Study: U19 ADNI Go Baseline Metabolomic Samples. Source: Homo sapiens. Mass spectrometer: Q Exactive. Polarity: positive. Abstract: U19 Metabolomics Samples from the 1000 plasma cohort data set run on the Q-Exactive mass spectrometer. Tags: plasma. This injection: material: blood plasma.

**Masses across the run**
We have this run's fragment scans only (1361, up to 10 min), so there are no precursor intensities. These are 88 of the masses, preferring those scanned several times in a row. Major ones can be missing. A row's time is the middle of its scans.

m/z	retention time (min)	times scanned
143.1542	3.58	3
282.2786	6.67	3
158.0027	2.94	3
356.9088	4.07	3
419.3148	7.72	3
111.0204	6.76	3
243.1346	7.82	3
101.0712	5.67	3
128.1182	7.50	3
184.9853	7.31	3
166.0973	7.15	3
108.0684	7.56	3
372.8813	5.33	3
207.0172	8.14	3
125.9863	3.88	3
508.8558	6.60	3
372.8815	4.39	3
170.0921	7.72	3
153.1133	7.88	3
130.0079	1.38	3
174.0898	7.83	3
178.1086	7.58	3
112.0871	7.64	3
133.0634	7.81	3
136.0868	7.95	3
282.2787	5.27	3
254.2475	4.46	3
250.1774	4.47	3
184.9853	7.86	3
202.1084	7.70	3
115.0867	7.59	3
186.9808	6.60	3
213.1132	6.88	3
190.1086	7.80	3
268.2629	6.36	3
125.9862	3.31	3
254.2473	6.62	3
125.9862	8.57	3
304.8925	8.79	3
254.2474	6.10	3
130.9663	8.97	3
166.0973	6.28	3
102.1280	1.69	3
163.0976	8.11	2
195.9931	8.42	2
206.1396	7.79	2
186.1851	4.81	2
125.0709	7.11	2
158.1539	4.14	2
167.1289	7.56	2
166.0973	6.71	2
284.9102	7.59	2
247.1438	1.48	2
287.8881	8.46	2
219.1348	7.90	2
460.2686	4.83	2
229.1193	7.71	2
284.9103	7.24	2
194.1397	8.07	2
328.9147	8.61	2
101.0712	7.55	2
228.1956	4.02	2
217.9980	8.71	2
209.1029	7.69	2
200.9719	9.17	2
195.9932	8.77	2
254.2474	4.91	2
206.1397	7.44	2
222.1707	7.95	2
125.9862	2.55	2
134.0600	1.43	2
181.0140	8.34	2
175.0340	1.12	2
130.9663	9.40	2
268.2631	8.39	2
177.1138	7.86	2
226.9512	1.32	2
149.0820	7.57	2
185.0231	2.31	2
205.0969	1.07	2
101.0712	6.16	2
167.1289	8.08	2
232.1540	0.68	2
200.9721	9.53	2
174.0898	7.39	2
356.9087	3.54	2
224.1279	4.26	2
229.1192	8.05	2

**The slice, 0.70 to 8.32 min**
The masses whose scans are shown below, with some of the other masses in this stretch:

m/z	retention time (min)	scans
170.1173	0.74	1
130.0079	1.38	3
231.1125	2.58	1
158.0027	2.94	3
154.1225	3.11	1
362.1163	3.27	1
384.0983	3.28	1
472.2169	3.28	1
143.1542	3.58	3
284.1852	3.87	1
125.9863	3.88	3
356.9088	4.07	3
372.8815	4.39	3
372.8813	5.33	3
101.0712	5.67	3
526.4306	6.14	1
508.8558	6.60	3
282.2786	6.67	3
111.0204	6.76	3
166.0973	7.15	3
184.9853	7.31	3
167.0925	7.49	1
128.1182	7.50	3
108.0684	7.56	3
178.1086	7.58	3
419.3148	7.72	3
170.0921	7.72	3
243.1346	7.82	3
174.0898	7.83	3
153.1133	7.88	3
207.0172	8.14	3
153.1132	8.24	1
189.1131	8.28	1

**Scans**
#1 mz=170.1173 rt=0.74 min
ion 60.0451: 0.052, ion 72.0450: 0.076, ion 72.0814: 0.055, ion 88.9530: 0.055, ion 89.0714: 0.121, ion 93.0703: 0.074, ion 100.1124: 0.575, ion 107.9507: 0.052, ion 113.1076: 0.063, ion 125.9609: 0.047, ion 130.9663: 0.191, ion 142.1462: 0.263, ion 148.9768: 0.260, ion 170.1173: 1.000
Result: Ion formula probably C9H16NO2+.

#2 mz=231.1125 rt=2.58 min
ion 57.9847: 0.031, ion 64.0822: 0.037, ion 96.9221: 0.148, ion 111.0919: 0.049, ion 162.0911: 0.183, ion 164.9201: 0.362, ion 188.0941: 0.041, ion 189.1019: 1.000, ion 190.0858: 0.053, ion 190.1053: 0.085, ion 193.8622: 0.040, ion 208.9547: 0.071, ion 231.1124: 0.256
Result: Ion C13H15N2O2+, likely [M+H]+ of C13H14N2O2; structure open.
Candidates for C13H14N2O2 [M+H]+, with the chance of each:
COc1ccc2[nH]c3c(c2c1)CCN3C(C)=O (0.09)
1-(7-methoxy-2-methyl-1,3-benzodiazepin-3-yl)ethanone, COc1ccc2c(c1)C=CN(C(C)=O)C(C)=N2 (0.04)
not listed (0.87)
Fragment ions:
m/z 111.0919 C6H11N2+
m/z 162.0911 C10H12NO+ (loss of C3H3NO)
m/z 189.1019 C11H13N2O+ (loss of C2H2O)
m/z 190.0858 C11H12NO2+ (loss of C2H3N)
m/z 231.1124 precursor

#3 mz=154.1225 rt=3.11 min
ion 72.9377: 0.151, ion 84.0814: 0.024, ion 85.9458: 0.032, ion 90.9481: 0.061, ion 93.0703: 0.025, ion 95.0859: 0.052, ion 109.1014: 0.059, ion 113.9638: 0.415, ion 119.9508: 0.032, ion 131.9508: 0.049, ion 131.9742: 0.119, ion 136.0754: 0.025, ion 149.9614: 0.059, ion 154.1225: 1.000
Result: Likely inorganic or metal-containing ion.

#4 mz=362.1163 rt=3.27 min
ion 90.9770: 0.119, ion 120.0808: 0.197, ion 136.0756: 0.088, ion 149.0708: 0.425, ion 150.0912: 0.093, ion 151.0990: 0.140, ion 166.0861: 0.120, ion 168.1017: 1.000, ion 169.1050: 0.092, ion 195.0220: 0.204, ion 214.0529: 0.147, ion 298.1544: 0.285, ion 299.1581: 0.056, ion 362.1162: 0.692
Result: Level 3: C17H19N3O4S | [M+H]+ | Omeprazole sulfone or isomer | COc1ccc2[nH]c(S(=O)(=O)Cc3ncc(C)c(OC)c3C)nc2c1.
Fragment ions:
m/z 120.0808 C8H10N+
m/z 136.0756 C8H10NO+
m/z 149.0708 C8H9N2O+
m/z 150.0912 C9H12NO+
m/z 151.0990 C9H13NO+•
m/z 166.0861 C9H12NO2+
m/z 168.1017 C9H14NO2+
m/z 214.0529 C9H12NO3S+
m/z 298.1544 C17H20N3O2+ (loss of O2S)
m/z 362.1162 precursor

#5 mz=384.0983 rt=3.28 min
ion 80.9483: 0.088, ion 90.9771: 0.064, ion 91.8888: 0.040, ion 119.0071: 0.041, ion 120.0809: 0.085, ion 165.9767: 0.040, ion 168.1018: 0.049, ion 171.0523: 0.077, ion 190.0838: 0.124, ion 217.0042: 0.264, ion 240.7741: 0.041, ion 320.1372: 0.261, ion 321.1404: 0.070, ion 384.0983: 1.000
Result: Elutes with scan 4, and the two masses fit one molecule, C17H19N3O4S, as [M+H]+ there and [M+Na]+ here. So this ion is probably C17H19N3NaO4S+.
Candidates for C17H19N3O4S [M+Na]+, with the chance of each:
Omeprazole sulfone, COc1ccc2nc(S(=O)(=O)Cc3ncc(C)c(OC)c3C)[nH]c2c1 (0.24)
not listed (0.76)
Fragment ions:
m/z 120.0809 C8H10N+
m/z 168.1018 C9H14NO2+
m/z 171.0523 C8H8N2NaO+
m/z 190.0838 C9H13NNaO2+
m/z 217.0042 C8H6N2NaO2S+
m/z 320.1372 C17H19N3NaO2+ (loss of O2S)
m/z 384.0983 precursor

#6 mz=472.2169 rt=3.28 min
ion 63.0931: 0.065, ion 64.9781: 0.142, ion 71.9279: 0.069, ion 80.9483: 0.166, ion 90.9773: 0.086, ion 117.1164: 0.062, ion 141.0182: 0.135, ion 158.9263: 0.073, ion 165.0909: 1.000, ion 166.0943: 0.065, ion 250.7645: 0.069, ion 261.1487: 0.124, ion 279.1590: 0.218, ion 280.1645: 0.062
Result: Ion formula probably C22H34NO10+. A better scan would help confirm this.
Fragment ions:
m/z 141.0182 C6H5O4+
m/z 165.0909 C10H13O2+
m/z 261.1487 C16H21O3+
m/z 279.1590 C16H23O4+

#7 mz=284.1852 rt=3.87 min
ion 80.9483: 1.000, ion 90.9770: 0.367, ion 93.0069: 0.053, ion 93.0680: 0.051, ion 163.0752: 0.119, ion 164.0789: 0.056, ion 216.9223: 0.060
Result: Ion formula probably C15H26NO4+. Another ion of the same compound would help confirm this. Much of the strong signal is not assigned to this ion.

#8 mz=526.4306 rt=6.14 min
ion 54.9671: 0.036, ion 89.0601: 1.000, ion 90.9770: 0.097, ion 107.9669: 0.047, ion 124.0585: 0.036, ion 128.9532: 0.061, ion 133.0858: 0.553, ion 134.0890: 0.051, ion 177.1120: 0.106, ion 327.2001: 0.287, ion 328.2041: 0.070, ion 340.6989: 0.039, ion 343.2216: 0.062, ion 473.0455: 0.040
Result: Ion C27H60NO8+, likely [M+NH4]+ of C27H56O8; structure open. A better scan would help confirm this.
Candidates for C27H56O8 [M+NH4]+, with the chance of each:
CCCCCCCCCCCCCOCCOCCOCCOCCOCCOCCOCCO (0.22)
CC(C)CCCCCCCCCCOCCOCCOCCOCCOCCOCCOCCO (0.06)
CCCCCCCCCCCC(C)OCCOCCOCCOCCOCCOCCOCCO (in silico) (0.03)
not listed (0.69)

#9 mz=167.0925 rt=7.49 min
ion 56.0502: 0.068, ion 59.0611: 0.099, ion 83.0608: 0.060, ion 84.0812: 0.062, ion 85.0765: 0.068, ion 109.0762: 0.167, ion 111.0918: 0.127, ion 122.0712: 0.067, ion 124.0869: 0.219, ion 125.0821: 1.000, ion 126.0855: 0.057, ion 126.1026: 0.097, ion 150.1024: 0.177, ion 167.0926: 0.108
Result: Ion C7H11N4O+, likely [M+H]+ of C7H10N4O; structure open. Likely class: Organonitrogen compounds.
Candidates for C7H10N4O [M+H]+, with the chance of each:
CC(=O)Nc1nc(C)nc(C)n1 (in silico) (0.09)
CC(=O)Nc1nnc(C)c(C)n1 (in silico) (0.05)
N-(4-amino-2-methylpyrimidin-5-yl)acetamide, CC(=O)Nc1cnc(C)nc1N (0.04)
not listed (0.82)
Fragment ions:
m/z 56.0502 C3H6N+
m/z 59.0611 C2H7N2+
m/z 83.0608 C4H7N2+ (loss of C3H4N2O)
m/z 84.0812 C5H10N+ (loss of C2HN3O)
m/z 85.0765 C4H9N2+ (loss of C3H2N2O)
m/z 109.0762 C6H9N2+ (loss of CH2N2O)
m/z 111.0918 C6H11N2+ (loss of CN2O)
m/z 122.0712 C6H8N3+ (loss of CH3NO)
m/z 124.0869 C6H10N3+ (loss of HNCO)
m/z 125.0821 C5H9N4+ (loss of C2H2O)
m/z 167.0926 precursor

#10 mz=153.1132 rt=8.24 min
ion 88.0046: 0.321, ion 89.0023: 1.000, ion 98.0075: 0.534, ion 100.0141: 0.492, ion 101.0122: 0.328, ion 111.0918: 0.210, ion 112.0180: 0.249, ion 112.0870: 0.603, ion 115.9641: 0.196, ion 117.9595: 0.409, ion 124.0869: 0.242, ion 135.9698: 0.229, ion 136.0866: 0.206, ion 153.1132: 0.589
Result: Ion formula probably C7H13N4+. Much of the strong signal is not assigned to this ion.

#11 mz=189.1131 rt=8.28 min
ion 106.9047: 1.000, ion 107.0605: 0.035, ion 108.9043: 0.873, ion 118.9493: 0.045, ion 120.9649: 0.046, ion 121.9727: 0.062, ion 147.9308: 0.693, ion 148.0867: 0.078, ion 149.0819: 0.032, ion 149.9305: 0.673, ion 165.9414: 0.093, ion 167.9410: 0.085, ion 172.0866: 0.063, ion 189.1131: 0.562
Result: Ion formula probably C10H13N4+. Another ion of the same compound would help confirm this. Much of the strong signal is not assigned to this ion.

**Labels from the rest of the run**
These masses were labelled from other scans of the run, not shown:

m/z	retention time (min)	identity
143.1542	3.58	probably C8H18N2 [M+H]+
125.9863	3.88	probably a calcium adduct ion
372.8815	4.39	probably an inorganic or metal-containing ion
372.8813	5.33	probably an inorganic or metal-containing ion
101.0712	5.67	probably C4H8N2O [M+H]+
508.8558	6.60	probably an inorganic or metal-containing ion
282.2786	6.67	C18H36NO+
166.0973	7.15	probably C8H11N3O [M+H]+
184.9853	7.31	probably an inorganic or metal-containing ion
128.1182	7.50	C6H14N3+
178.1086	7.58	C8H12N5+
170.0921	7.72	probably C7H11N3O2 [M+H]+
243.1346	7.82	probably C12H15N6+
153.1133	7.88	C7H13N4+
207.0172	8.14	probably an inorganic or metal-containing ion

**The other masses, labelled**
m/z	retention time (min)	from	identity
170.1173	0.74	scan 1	tentatively C9H16NO2+
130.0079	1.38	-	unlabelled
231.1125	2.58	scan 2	probably C13H14N2O2 [M+H]+
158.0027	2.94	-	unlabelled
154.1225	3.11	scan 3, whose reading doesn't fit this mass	unlabelled
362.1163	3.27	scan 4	tentatively Omeprazole sulfone or an isomer, C17H19N3O4S [M+H]+
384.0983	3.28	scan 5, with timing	probably [M+Na]+ of the molecule that gives 362.1163 (tentatively Omeprazole sulfone or an isomer)
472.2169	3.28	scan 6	tentatively C22H34NO10+
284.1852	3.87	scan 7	tentatively C15H26NO4+ (the spectrum may be mixed)
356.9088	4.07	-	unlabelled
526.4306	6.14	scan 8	probably C27H56O8 [M+NH4]+, in a PEG-type series, so probably a contaminant
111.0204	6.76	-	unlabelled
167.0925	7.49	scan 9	probably C7H10N4O [M+H]+
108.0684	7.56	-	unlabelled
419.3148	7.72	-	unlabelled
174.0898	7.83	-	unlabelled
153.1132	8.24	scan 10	tentatively C7H13N4+ (the spectrum may be mixed)
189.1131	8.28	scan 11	tentatively C10H13N4+ (the spectrum may be mixed)

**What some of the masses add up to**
- At 3.27 min, 2 masses probably come from one molecule, tentatively Omeprazole sulfone or an isomer (C17H19N3O4S): 362.1163 [M+H]+ and 384.0983 [M+Na]+.